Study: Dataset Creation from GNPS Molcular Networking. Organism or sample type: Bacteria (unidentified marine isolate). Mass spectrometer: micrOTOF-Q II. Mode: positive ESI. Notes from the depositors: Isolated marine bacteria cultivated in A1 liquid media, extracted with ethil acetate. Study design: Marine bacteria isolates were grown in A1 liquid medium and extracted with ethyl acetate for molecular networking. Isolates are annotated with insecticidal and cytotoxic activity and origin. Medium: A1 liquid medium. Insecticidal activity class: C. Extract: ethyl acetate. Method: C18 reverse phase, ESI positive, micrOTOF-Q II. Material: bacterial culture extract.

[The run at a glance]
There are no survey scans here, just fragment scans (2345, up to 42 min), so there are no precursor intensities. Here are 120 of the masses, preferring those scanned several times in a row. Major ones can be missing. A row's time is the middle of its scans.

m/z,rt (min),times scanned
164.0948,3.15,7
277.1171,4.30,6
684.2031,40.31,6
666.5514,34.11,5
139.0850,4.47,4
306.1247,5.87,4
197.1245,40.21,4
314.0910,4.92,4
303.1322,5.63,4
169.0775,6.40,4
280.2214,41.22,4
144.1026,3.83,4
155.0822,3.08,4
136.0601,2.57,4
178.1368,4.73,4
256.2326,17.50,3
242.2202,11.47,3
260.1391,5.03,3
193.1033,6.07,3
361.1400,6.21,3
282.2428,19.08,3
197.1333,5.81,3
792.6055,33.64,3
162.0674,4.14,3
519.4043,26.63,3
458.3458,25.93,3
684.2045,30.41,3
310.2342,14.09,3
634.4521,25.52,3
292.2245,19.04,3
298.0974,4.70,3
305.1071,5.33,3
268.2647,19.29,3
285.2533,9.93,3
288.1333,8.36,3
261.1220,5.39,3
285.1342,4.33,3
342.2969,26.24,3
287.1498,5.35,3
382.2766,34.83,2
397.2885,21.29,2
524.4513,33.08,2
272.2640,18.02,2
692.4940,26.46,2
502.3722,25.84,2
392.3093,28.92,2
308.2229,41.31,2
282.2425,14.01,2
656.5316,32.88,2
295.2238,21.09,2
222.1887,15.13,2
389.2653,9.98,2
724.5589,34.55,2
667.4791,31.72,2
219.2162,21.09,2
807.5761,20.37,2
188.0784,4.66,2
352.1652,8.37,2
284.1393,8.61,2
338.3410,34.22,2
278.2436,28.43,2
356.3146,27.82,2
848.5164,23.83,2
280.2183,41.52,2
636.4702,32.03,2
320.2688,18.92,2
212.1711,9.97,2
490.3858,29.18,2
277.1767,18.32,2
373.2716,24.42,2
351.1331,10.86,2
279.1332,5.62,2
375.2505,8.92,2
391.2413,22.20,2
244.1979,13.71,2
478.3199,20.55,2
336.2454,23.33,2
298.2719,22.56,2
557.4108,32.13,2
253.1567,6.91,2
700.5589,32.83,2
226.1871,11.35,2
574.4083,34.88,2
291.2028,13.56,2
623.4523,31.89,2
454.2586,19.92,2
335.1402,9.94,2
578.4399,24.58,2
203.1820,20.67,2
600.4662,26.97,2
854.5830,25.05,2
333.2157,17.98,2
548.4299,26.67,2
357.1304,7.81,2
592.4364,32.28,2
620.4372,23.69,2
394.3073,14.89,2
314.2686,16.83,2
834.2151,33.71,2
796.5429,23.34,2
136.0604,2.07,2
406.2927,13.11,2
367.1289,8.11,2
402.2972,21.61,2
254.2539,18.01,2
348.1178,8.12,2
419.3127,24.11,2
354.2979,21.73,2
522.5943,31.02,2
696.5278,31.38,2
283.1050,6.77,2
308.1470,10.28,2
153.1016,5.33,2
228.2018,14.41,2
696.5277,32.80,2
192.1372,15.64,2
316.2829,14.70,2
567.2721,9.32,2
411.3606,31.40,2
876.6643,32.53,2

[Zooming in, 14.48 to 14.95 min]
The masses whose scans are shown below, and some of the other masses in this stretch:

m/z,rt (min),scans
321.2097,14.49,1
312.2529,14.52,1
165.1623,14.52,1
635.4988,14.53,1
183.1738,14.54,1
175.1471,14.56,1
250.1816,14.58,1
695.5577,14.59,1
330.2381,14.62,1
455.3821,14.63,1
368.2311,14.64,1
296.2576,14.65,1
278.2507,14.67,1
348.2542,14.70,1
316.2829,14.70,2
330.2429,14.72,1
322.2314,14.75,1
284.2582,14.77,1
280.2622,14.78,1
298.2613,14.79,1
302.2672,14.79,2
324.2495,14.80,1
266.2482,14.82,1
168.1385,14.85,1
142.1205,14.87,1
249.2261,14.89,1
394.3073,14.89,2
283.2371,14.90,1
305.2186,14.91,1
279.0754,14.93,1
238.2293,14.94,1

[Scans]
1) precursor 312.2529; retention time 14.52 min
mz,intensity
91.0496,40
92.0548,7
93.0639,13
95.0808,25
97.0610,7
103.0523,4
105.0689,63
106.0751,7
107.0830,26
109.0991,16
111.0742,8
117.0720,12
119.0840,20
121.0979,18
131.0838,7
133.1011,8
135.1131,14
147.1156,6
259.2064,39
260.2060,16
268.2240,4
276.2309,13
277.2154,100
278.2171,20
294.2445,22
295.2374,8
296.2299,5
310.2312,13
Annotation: The ion is C18H34NO3+. Estimated probability 0.98.
Peaks:
- m/z 103.0523 C8H7+
- m/z 105.0689 C8H9+
- m/z 109.0991 C8H13+
- m/z 119.0840 C9H11+
- m/z 131.0838 C10H11+
- m/z 133.1011 C10H13+
- m/z 147.1156 C11H15+
- m/z 259.2064 C18H27O+
- m/z 268.2240 C16H30NO2+
- m/z 276.2309 C18H30NO+
- m/z 277.2154 C18H29O2+
- m/z 294.2445 C18H32NO2+

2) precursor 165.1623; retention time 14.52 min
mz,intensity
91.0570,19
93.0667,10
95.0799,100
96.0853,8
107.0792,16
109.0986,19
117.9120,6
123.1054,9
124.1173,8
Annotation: Losses from the precursor: C4H8 to 109.0986.

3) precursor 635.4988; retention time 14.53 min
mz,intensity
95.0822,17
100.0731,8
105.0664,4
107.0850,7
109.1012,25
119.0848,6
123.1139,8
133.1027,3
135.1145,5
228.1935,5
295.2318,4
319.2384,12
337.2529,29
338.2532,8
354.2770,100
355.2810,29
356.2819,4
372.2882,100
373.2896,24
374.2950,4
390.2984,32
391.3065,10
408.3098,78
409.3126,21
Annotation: Ranked ion formulas (unconfirmed): C37H67N2O6+, score 0.30. By mass alone: 109.1012 C8H13+.

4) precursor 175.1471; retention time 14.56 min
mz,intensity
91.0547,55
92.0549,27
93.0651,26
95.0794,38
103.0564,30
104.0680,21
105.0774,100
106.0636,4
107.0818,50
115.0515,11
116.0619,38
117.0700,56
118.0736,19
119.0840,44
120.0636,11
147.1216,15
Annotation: Losses from the precursor: C4H8 to 119.0840.

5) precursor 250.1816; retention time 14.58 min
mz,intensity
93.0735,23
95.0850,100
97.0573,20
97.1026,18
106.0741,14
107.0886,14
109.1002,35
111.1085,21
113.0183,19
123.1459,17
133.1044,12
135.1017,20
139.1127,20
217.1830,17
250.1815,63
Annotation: Best ion formula, uncertain: C15H24NO2+. Estimated probability 0.66.
Peaks:
- m/z 95.0850 C7H11+
- m/z 97.1026 C7H13+
- m/z 109.1002 C8H13+
- m/z 139.1127 C9H15O+
- m/z 250.1815 precursor

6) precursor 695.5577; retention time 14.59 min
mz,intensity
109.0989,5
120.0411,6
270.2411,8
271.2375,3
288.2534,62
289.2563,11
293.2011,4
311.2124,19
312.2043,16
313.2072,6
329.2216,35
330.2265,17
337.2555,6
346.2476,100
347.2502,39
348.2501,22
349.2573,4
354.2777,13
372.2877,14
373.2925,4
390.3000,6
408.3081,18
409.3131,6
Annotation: Ranked ion formulas (unconfirmed): C40H75N2O7+, score 0.08.

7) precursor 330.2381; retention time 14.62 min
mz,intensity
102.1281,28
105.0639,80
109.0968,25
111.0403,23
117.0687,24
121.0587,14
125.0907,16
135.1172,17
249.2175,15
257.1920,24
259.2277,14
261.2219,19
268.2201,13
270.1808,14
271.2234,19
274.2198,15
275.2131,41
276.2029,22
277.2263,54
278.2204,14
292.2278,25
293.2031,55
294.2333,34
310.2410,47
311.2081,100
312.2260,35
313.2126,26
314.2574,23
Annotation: Losses from the precursor: NH3 to 313.2126, H2O to 312.2260, 3 H2O to 276.2029. By mass alone: 135.1172 C10H15+, 105.0639 C3H9N2O2+, 102.1281 C6H16N+.

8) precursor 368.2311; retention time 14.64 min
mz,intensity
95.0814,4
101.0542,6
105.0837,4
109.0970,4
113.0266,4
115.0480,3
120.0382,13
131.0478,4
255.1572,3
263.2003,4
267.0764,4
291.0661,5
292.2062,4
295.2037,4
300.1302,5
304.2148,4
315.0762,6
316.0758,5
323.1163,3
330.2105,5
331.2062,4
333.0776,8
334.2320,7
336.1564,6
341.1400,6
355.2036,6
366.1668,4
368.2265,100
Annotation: Losses from the precursor: CH2O2 + H2O to 304.2148. By mass alone: 115.0480 C4H7N2O2+.

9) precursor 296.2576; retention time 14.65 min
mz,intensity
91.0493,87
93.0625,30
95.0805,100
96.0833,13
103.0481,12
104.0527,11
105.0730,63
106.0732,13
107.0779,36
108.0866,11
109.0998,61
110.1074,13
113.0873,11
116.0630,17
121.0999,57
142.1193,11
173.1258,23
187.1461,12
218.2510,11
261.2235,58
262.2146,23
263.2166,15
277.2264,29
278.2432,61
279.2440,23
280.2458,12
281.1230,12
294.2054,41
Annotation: Losses from the precursor: H2O to 278.2432.

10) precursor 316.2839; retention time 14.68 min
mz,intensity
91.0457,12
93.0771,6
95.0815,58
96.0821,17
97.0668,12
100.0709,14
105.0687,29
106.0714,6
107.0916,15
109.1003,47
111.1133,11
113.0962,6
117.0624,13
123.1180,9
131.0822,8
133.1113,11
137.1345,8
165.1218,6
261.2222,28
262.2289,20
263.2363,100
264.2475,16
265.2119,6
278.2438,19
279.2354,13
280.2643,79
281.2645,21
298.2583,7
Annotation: Best ion formula, uncertain: C18H38NO3+. Estimated probability 0.88.
Peaks:
- m/z 105.0687 C8H9+
- m/z 109.1003 C8H13+
- m/z 113.0962 C7H13O+
- m/z 123.1180 C9H15+
- m/z 263.2363 C18H31O+
- m/z 280.2643 C18H34NO+

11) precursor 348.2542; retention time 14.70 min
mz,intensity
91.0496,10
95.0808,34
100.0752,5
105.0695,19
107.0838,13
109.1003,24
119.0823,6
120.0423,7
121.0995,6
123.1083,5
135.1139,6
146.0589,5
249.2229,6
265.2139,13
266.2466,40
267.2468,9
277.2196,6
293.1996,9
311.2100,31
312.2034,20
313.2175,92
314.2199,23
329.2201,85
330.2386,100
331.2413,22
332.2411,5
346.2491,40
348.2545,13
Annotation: The ion is C21H34NO3+. Estimated probability 0.98.
Peaks:
- m/z 100.0752 C5H10NO+
- m/z 105.0695 C8H9+
- m/z 107.0838 C8H11+
- m/z 109.1003 C8H13+
- m/z 120.0423 C7H6NO+
- m/z 121.0995 C9H13+
- m/z 146.0589 C9H8NO+
- m/z 249.2229 C17H29O+
- m/z 265.2139 C17H29O2+
- m/z 266.2466 C17H32NO+
- m/z 313.2175 C21H29O2+
- m/z 330.2386 C21H32NO2+

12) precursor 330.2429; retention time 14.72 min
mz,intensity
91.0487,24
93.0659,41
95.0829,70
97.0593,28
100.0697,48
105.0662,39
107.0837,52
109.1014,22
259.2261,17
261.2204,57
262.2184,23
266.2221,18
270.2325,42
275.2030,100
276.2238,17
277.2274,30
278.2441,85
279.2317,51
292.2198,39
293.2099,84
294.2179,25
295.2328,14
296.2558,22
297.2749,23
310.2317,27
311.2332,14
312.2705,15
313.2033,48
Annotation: The ion is C21H32NO2+. Another ion of the same compound would help confirm this. Much of the strong signal is not assigned to this ion.

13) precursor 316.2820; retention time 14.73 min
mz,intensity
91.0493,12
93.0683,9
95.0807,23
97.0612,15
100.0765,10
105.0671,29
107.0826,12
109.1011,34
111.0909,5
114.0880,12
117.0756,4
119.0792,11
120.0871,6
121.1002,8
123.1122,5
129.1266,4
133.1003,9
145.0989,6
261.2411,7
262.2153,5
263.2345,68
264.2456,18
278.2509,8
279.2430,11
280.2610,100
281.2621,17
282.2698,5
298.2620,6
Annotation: Best ion formula, uncertain: C18H38NO3+. A better scan would help confirm this. Estimated probability 0.82.
Peaks:
- m/z 93.0683 C7H9+
- m/z 100.0765 C5H10NO+
- m/z 109.1011 C8H13+
- m/z 121.1002 C9H13+
- m/z 129.1266 C8H17O+
- m/z 133.1003 C10H13+
- m/z 145.0989 C11H13+
- m/z 261.2411 C15H33O3+
- m/z 263.2345 C18H31O+
- m/z 280.2610 C18H34NO+

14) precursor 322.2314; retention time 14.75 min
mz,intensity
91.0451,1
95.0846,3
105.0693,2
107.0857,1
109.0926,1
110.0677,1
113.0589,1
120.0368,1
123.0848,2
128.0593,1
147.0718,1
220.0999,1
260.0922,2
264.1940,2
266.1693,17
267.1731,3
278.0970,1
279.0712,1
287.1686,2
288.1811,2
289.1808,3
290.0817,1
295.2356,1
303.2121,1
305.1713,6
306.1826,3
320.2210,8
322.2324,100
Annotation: Losses from the precursor: C4H8 to 266.1693. By mass alone: 107.0857 C8H11+.

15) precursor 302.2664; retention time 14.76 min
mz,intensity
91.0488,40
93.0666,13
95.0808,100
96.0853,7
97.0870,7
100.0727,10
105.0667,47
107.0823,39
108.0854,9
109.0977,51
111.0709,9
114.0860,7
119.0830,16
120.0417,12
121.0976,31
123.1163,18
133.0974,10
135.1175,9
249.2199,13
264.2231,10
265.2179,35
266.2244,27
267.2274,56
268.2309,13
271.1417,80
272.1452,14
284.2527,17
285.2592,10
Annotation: Losses from the precursor: H2O to 284.2527, H2O + NH3 to 267.2274.

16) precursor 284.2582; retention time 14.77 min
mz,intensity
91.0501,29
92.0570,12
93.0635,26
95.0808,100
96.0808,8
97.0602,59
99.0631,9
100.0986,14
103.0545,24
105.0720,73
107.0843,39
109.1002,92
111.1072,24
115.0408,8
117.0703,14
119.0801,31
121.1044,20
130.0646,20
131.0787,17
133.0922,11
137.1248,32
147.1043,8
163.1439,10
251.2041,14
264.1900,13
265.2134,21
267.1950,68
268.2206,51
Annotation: Best ion formula, uncertain: C17H34NO2+. Much of the strong signal is not assigned to this ion.

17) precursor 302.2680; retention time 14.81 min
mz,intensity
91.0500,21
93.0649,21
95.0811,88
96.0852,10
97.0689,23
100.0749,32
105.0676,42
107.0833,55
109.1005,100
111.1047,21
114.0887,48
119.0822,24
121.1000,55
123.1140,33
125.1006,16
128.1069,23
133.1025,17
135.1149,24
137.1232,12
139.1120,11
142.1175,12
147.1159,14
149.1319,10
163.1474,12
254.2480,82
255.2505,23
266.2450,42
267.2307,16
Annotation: Best ion formula, uncertain: C17H36NO3+. Estimated probability 0.50.
Peaks:
- m/z 100.0749 C5H10NO+
- m/z 105.0676 C8H9+
- m/z 107.0833 C8H11+
- m/z 109.1005 C8H13+
- m/z 121.1000 C9H13+
- m/z 128.1069 C7H14NO+
- m/z 135.1149 C10H15+
- m/z 139.1120 C9H15O+
- m/z 147.1159 C11H15+
- m/z 149.1319 C11H17+
- m/z 163.1474 C12H19+
- m/z 254.2480 C16H32NO+
- m/z 266.2450 C17H32NO+
- m/z 267.2307 C17H31O2+

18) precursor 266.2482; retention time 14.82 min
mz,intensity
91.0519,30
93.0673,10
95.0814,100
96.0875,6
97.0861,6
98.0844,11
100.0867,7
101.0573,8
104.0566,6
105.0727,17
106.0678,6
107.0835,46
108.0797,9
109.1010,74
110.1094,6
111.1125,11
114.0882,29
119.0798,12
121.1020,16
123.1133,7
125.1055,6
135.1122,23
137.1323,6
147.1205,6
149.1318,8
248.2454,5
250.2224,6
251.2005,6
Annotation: The ion is C17H32NO+. Much of the strong signal is not assigned to this ion.

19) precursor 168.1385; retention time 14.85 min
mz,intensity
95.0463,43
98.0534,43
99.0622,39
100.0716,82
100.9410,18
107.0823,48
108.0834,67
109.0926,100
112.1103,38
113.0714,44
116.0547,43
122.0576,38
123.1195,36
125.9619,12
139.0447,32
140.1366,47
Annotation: Best ion formula, uncertain: C10H18NO+. Much of the strong signal is not assigned to this ion.

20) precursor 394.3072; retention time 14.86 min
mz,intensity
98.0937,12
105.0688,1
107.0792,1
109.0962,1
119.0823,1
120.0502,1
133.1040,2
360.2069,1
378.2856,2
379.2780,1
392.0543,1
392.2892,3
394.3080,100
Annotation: The ion is C27H40NO+.

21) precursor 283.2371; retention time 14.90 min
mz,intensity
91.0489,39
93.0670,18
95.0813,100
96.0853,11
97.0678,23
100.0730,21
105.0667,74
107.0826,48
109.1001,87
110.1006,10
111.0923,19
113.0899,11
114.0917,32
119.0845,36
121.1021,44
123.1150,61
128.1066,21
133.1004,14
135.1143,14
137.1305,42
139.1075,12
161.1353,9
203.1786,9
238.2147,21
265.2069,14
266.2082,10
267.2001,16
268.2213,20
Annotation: Losses from the precursor: NH3 to 266.2082, CH3NO to 238.2147. By mass alone: 121.1021 C9H13+, 111.0923 C6H11N2+.

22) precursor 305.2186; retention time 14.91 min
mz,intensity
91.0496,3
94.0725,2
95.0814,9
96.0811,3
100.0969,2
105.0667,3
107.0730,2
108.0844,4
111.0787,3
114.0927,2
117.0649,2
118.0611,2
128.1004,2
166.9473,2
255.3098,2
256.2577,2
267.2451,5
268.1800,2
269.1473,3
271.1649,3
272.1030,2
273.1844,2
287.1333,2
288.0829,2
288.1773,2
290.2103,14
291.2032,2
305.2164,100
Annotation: By mass alone: 114.0927 C6H12NO+, 96.0811 C6H10N+.

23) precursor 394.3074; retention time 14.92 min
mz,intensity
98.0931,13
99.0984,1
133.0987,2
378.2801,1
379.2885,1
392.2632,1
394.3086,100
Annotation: C27H40NO+; most likely C27H39NO as [M+H]+. No structure assigned.

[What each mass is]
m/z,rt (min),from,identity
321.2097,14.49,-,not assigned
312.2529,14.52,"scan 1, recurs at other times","C18H34NO3+ (perhaps background, or a peak's tail)"
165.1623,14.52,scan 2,not assigned
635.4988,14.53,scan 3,not assigned
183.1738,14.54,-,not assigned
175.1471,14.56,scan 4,not assigned
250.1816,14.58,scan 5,tentatively C15H24NO2+
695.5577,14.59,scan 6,not assigned
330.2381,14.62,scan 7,not assigned
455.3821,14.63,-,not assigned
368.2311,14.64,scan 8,not assigned
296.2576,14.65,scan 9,not assigned
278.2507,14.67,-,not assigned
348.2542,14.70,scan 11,C21H34NO3+
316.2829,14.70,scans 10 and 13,tentatively C18H38NO3+
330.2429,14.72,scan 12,probably C21H32NO2+ (the spectrum may be mixed)
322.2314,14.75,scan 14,not assigned
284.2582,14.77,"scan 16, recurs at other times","tentatively C17H34NO2+ (the spectrum may be mixed) (perhaps background, or a peak's tail)"
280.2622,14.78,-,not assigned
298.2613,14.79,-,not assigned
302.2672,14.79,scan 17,tentatively C17H36NO3+
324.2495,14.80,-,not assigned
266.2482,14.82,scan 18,probably C17H32NO+ (the spectrum may be mixed)
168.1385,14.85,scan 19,tentatively C10H18NO+ (the spectrum may be mixed)
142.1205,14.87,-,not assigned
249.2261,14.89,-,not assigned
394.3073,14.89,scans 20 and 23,probably C27H39NO [M+H]+
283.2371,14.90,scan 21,not assigned
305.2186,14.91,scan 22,not assigned
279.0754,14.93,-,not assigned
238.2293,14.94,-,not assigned